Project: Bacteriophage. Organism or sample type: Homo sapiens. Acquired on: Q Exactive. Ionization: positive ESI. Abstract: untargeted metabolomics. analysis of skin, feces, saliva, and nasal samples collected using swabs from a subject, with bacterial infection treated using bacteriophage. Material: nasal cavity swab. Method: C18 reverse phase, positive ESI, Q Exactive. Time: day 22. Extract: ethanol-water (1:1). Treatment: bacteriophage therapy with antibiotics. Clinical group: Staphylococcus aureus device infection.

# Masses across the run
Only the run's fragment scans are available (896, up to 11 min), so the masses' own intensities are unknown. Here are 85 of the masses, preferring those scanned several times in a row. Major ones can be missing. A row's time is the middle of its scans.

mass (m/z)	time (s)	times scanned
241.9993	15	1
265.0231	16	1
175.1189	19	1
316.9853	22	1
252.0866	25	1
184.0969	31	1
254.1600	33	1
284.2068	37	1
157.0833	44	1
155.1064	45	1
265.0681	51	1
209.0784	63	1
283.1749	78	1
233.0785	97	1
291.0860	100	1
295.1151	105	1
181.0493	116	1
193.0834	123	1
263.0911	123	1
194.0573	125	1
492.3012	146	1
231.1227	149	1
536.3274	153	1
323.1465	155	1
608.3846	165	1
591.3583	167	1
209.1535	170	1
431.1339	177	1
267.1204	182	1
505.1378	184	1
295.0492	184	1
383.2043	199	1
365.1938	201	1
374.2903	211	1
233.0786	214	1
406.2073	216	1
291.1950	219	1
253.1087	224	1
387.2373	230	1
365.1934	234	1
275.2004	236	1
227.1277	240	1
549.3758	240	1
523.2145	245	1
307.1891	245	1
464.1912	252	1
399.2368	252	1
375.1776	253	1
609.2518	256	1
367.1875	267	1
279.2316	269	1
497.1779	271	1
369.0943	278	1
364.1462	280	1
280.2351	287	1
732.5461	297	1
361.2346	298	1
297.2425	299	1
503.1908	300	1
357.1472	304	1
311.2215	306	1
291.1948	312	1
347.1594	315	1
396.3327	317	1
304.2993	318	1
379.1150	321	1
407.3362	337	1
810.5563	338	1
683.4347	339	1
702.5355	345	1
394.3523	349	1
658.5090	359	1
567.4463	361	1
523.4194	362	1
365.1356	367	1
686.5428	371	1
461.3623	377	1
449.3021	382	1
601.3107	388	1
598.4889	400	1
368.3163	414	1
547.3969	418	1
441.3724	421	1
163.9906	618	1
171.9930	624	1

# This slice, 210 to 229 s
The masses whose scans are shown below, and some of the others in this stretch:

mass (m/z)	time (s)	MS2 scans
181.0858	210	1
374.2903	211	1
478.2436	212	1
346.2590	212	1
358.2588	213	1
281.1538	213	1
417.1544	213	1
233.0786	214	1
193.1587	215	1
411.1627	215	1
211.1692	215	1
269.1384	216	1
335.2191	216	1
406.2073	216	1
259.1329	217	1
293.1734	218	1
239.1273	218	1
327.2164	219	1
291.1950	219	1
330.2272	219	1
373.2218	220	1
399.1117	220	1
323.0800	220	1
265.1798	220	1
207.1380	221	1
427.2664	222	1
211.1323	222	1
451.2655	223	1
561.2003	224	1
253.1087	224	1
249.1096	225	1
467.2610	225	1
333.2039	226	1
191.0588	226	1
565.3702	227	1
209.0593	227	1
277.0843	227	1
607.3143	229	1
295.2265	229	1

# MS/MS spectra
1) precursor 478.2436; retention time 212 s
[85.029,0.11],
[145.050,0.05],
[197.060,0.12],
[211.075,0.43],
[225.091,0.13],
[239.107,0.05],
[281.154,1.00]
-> Tentative formulas, best first: C25H36NO8+, score 0.88. Assuming C25H36NO8+: peaks explained: 281.154 C19H21O2+, 239.107 C16H15O2+, 225.091 C15H13O2+, 211.075 C14H11O2+, 197.060 C13H9O2+, 145.050 C6H9O4+, 85.029 C4H5O2+. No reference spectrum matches.

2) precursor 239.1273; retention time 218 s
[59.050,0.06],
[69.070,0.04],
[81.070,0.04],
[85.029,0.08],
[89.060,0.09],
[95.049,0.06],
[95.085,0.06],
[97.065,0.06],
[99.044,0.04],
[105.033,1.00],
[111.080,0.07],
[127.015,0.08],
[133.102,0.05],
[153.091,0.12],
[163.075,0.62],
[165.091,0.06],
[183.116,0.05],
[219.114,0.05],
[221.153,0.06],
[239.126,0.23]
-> C13H19O4+; most likely C13H18O4 as [M+H]+. No structure assigned. This scan alone may not settle the call. Estimated probability 0.82.
Fragment ions: 59.050 C3H7O+; 69.070 C5H9+; 81.070 C6H9+; 85.029 C4H5O2+; 89.060 C4H9O2+; 95.049 C6H7O+; 95.085 C7H11+; 97.065 C6H9O+; 99.044 C5H7O2+; 105.033 C7H5O+; 111.080 C7H11O+; 133.102 C10H13+; 153.091 C9H13O2+ (loss of C4H6O2); 163.075 C10H11O2+ (loss of C3H8O2); 165.091 C10H13O2+ (loss of C3H6O2); 239.126 C13H19O4+ (precursor)

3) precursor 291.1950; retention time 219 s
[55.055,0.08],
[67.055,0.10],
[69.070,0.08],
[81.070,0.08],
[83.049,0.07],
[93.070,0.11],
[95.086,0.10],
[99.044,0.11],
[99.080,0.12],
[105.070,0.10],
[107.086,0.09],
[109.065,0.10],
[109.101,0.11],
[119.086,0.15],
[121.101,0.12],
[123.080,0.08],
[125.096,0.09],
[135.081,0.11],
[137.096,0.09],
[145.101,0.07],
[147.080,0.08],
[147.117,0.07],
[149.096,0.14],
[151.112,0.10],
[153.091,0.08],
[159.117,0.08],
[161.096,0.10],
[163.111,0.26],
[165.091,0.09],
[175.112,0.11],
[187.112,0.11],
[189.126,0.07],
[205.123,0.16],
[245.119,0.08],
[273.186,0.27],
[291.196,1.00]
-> Composition C18H27O3+; not identified further. Estimated probability 1.00.
Fragment ions: 55.055 C4H7+; 67.055 C5H7+; 69.070 C5H9+; 81.070 C6H9+; 83.049 C5H7O+; 93.070 C7H9+; 95.086 C7H11+; 99.044 C5H7O2+; 99.080 C6H11O+; 105.070 C8H9+; 107.086 C8H11+; 109.065 C7H9O+; 109.101 C8H13+; 119.086 C9H11+; 121.101 C9H13+; 123.080 C8H11O+; 125.096 C8H13O+; 135.081 C9H11O+; 137.096 C9H13O+; 145.101 C11H13+; 147.080 C10H11O+; 147.117 C11H15+; 149.096 C10H13O+; 151.112 C10H15O+; 153.091 C9H13O2+; 159.117 C12H15+; 161.096 C11H13O+; 163.111 C11H15O+; 165.091 C10H13O2+; 175.112 C12H15O+; 187.112 C13H15O+; 205.123 C13H17O2+ (loss of C5H10O); 291.196 C18H27O3+ (precursor)

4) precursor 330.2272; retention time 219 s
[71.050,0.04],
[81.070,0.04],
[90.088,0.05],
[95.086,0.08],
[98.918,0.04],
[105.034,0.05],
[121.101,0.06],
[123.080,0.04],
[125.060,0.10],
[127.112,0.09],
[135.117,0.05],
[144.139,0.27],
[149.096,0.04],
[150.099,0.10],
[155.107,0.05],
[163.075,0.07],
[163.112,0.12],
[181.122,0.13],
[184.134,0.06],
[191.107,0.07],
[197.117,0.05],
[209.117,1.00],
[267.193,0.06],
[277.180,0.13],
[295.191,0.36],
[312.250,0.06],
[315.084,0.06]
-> Composition C17H32NO5+; not identified further. This scan alone may not settle the call. Estimated probability 0.96.
Fragment ions: 71.050 C4H7O+; 81.070 C6H9+; 95.086 C7H11+; 105.034 C7H5O+; 121.101 C9H13+; 123.080 C8H11O+; 125.060 C7H9O2+; 127.112 C8H15O+; 135.117 C10H15+; 149.096 C10H13O+; 155.107 C9H15O2+; 163.075 C10H11O2+; 163.112 C11H15O+; 181.122 C11H17O2+; 184.134 C10H18NO2+; 197.117 C11H17O3+; 277.180 C17H25O3+ (loss of 2 H2O + NH3); 295.191 C17H27O4+ (loss of H2O + NH3)

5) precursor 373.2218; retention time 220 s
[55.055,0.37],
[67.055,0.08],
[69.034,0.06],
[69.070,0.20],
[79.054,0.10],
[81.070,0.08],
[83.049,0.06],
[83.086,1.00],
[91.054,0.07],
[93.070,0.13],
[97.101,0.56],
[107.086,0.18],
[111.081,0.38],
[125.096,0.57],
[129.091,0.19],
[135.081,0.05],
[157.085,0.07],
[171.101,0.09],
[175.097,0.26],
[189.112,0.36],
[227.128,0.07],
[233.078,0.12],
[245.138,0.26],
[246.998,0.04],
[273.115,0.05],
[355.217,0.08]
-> Best ion formula, uncertain: C19H33O7+. Estimated probability 0.88.
Fragment ions: 55.055 C4H7+; 67.055 C5H7+; 69.034 C4H5O+; 69.070 C5H9+; 79.054 C6H7+; 81.070 C6H9+; 83.049 C5H7O+; 83.086 C6H11+; 91.054 C7H7+; 93.070 C7H9+; 97.101 C7H13+; 107.086 C8H11+; 111.081 C7H11O+; 125.096 C8H13O+; 129.091 C7H13O2+; 135.081 C9H11O+; 157.085 C8H13O3+; 171.101 C9H15O3+; 175.097 C8H15O4+; 189.112 C9H17O4+; 227.128 C12H19O4+; 245.138 C12H21O5+

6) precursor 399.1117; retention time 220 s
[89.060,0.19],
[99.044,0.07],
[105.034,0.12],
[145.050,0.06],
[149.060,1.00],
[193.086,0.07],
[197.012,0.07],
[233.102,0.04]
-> By mass alone: 145.050 C6H9O4+, 99.044 C5H7O2+, 89.060 C4H9O2+. No confident formula. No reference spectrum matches.

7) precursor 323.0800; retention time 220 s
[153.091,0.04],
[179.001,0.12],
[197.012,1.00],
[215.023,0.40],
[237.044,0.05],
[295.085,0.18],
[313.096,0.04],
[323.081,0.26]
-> Likely metal adduct ion. Estimated probability 0.71.

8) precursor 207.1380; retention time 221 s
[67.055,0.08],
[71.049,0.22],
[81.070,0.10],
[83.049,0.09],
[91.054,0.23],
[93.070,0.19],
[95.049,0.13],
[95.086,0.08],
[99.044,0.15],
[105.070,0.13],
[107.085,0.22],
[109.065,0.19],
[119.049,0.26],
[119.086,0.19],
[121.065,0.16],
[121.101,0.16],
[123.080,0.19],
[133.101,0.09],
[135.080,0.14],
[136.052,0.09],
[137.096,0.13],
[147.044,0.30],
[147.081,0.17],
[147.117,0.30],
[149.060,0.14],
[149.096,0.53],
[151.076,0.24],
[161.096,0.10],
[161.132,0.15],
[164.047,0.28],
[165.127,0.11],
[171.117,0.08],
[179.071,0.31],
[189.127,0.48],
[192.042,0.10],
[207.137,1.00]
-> C13H19O2+; most likely C13H18O2 as [M+H]+. No structure assigned. Estimated probability 0.77.
Possible structures for C13H18O2 [M+H]+ (probability): 4-Oxo-b-ionone, CC(=O)C=CC1=C(C)C(=O)CCC1(C)C: 0.07; CC1=CCC2(O1)C(C)=CC(=O)CC2(C)C: 0.06; 3,5,5-trimethyl-4-[(E)-3-oxobut-1-enyl]cyclohex-3-en-1-one, CC(=O)C=CC1=C(C)CC(=O)CC1(C)C: 0.05; none of these: 0.82
Fragment ions: 67.055 C5H7+; 71.049 C4H7O+; 81.070 C6H9+; 83.049 C5H7O+; 91.054 C7H7+; 93.070 C7H9+; 95.049 C6H7O+; 95.086 C7H11+; 99.044 C5H7O2+; 105.070 C8H9+; 107.085 C8H11+; 109.065 C7H9O+ (loss of C6H10O); 119.049 C8H7O+ (loss of C5H12O); 119.086 C9H11+ (loss of C4H8O2); 121.065 C8H9O+ (loss of C5H10O); 121.101 C9H13+ (loss of C4H6O2); 123.080 C8H11O+ (loss of C5H8O); 133.101 C10H13+ (loss of C3H6O2); 135.080 C9H11O+ (loss of C4H8O); 136.052 C8H8O2+•; 137.096 C9H13O+ (loss of C4H6O); 147.081 C10H11O+ (loss of C3H8O); 147.117 C11H15+ (loss of C2H4O2); 149.060 C9H9O2+ (loss of C4H10); 149.096 C10H13O+ (loss of C3H6O); 151.076 C9H11O2+ (loss of C4H8); 161.096 C11H13O+ (loss of C2H6O); 161.132 C12H17+ (loss of CH2O2); 165.127 C11H17O+ (loss of C2H2O); 171.117 C13H15+ (loss of 2 H2O); 189.127 C13H17O+ (loss of H2O); 207.137 C13H19O2+ (precursor)

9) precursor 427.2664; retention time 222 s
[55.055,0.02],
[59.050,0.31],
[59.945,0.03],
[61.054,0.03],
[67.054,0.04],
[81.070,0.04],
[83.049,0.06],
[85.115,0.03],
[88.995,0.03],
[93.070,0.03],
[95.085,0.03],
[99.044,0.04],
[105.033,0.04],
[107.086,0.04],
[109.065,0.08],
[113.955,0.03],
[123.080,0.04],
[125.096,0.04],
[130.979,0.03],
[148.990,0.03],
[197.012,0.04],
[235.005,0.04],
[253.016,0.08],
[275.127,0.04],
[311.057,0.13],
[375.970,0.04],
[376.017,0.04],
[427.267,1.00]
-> By mass alone: 125.096 C8H13O+, 123.080 C8H11O+, 109.065 C7H9O+, 107.086 C8H11+, 105.033 C7H5O+, 99.044 C5H7O2+, 95.085 C7H11+, 93.070 C7H9+, 83.049 C5H7O+, 81.070 C6H9+, 67.054 C5H7+, 59.050 C3H7O+, 55.055 C4H7+. No confident formula. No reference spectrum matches.

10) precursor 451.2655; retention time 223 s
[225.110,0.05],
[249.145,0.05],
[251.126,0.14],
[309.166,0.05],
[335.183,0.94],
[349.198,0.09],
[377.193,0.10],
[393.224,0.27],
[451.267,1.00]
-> C23H40NaO7+; most likely C23H40O7 as [M+Na]+. No structure assigned. This scan alone may not settle the call. Estimated probability 0.77.
Fragment ions: 225.110 C10H18NaO4+; 251.126 C12H20NaO4+; 309.166 C15H26NaO5+; 335.183 C17H28NaO5+; 349.198 C18H30NaO5+; 377.193 C19H30NaO6+ (loss of C4H10O); 393.224 C20H34NaO6+ (loss of C3H6O); 451.267 C23H40NaO7+ (precursor)

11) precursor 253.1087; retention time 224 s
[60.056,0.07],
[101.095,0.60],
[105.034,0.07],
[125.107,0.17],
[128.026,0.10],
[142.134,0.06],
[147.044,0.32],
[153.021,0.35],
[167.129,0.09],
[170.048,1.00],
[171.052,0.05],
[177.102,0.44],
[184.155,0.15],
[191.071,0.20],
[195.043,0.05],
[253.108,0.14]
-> By mass alone: 125.107 C7H13N2+. Tentative formulas, best first: C14H13N4O+, score 0.33. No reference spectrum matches.

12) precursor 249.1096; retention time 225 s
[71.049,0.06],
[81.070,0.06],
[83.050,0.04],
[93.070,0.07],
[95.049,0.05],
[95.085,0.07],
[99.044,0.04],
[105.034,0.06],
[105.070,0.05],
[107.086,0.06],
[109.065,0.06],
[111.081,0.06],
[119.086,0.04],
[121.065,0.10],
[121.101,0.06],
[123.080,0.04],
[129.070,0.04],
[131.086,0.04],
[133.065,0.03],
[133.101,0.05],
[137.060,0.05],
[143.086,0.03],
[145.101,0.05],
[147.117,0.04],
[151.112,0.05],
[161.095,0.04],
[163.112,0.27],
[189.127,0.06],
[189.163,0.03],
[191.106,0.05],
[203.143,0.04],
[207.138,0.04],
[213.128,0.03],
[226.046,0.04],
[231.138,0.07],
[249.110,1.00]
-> C12H18NaO4+; most likely C12H18O4 as [M+Na]+. No structure assigned. This ion alone may not settle the call. Estimated probability 0.75.
Fragment ions: 71.049 C4H7O+; 81.070 C6H9+; 83.050 C5H7O+; 93.070 C7H9+; 95.049 C6H7O+; 95.085 C7H11+; 99.044 C5H7O2+; 105.034 C7H5O+; 105.070 C8H9+; 107.086 C8H11+; 109.065 C7H9O+; 111.081 C7H11O+; 119.086 C9H11+; 121.065 C8H9O+; 121.101 C9H13+; 123.080 C8H11O+; 129.070 C10H9+; 131.086 C10H11+; 133.065 C9H9O+; 133.101 C10H13+; 137.060 C8H9O2+; 143.086 C11H11+; 145.101 C11H13+; 147.117 C11H15+; 151.112 C10H15O+ (loss of C2H3NaO3); 161.095 C11H13O+; 163.112 C11H15O+ (loss of CH3NaO3); 191.106 C12H15O2+; 249.110 C12H18NaO4+ (precursor)

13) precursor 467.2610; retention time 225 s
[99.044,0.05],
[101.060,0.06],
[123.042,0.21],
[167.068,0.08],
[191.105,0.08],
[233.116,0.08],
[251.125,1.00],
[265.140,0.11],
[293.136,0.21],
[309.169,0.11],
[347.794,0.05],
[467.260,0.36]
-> Best ion formula, uncertain: C23H40NaO8+. Estimated probability 0.70.
Fragment ions: 99.044 C5H7O2+; 101.060 C5H9O2+; 123.042 C5H8NaO2+; 167.068 C7H12NaO3+; 191.105 C10H16NaO2+; 233.116 C12H18NaO3+; 251.125 C12H20NaO4+; 293.136 C14H22NaO5+; 309.169 C17H25O5+; 467.260 C23H40NaO8+ (precursor)

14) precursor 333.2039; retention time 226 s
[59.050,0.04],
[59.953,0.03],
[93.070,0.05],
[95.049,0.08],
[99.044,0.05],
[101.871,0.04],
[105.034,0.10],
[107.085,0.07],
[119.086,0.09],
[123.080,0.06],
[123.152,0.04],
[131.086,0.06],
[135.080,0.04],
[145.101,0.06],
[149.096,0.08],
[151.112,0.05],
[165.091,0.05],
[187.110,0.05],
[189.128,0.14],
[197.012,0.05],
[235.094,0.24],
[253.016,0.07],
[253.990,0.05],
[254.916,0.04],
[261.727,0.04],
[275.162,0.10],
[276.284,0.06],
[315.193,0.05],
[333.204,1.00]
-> Neutral losses: H2O to 315.193. By mass alone: 151.112 C10H15O+, 149.096 C10H13O+, 145.101 C11H13+, 135.080 C9H11O+, 131.086 C10H11+, 107.085 C8H11+, 99.044 C5H7O2+, 95.049 C6H7O+, 93.070 C7H9+, 59.050 C3H7O+. No confident formula. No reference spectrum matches.

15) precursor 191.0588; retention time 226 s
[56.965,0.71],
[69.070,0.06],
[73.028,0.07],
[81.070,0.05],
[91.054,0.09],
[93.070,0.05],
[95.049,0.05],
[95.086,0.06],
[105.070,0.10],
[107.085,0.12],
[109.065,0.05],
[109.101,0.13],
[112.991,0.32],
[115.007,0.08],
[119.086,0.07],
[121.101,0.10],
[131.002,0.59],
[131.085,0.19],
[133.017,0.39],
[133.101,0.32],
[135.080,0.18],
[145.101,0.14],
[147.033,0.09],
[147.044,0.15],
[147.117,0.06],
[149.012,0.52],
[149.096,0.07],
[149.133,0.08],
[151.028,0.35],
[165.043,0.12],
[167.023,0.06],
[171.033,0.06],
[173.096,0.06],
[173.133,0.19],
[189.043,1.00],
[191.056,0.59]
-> Reads as calcium adduct ion (CaC6H15O4+). Estimated probability 0.63.

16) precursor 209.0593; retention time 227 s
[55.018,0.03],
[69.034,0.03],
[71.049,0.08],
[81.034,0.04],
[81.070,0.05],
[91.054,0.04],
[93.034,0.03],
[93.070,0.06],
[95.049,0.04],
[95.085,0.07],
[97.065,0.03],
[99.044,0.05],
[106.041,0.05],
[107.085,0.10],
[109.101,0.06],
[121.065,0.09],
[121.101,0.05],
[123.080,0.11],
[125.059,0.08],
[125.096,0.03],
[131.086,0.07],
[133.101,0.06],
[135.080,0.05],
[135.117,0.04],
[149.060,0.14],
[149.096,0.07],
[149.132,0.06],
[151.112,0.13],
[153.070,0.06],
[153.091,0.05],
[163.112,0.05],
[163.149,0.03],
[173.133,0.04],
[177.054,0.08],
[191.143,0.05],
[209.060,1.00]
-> By mass alone: 135.080 C9H11O+, 131.086 C10H11+, 125.096 C8H13O+, 121.065 C8H9O+, 99.044 C5H7O2+, 97.065 C6H9O+, 95.085 C7H11+, 95.049 C6H7O+, 93.034 C6H5O+, 81.070 C6H9+, 81.034 C5H5O+, 71.049 C4H7O+, 69.034 C4H5O+, 55.018 C3H3O+. No confident formula. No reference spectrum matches.

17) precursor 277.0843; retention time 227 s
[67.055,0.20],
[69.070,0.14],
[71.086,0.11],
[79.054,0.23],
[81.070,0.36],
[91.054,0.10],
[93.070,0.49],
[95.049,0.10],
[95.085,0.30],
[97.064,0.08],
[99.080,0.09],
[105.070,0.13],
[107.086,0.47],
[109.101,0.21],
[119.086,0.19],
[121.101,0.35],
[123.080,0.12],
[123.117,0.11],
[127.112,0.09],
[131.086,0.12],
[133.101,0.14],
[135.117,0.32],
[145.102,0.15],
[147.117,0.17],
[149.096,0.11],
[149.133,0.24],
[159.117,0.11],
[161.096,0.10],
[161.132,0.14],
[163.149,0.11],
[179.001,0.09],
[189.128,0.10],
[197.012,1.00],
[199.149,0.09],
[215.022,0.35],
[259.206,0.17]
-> By mass alone: 149.096 C10H13O+, 135.117 C10H15+, 133.101 C10H13+, 131.086 C10H11+, 127.112 C8H15O+, 123.117 C9H15+, 123.080 C8H11O+, 121.101 C9H13+, 119.086 C9H11+, 109.101 C8H13+, 107.086 C8H11+, 105.070 C8H9+, 99.080 C6H11O+, 97.064 C6H9O+, 95.085 C7H11+, 95.049 C6H7O+, 93.070 C7H9+, 91.054 C7H7+, 81.070 C6H9+, 79.054 C6H7+, 71.086 C5H11+, 69.070 C5H9+, 67.055 C5H7+. No confident formula. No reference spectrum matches.

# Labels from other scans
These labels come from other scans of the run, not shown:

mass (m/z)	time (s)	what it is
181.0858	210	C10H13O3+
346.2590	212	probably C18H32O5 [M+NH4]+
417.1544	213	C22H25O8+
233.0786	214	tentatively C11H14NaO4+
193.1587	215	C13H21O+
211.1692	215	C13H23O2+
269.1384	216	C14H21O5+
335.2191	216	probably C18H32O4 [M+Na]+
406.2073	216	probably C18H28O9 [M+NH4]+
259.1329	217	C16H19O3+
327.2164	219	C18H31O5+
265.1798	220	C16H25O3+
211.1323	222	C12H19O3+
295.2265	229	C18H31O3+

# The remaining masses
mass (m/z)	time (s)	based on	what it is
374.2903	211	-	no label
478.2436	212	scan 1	no label
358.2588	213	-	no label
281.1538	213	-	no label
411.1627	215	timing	probably [M+Na]+ of the molecule that gives 406.2073 (C18H28O9)
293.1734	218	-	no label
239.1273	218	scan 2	probably C13H18O4 [M+H]+
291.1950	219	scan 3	C18H27O3+
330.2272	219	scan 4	probably C17H32NO5+
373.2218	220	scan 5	tentatively C19H33O7+
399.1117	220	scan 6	no label
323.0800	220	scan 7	probably a metal adduct ion
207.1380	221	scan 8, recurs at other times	probably C13H18O2 [M+H]+ (perhaps background, or a peak's tail)
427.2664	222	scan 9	no label
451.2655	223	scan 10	probably C23H40O7 [M+Na]+
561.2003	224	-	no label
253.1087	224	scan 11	no label
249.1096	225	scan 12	probably C12H18O4 [M+Na]+
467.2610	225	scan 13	tentatively C23H40NaO8+
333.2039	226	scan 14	no label
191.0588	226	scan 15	probably a calcium adduct ion
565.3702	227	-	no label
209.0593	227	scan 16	no label
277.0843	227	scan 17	no label
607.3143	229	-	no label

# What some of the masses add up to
- At 216 s, 2 masses probably come from one molecule, C18H28O9: 406.2073 [M+NH4]+ and 411.1627 [M+Na]+.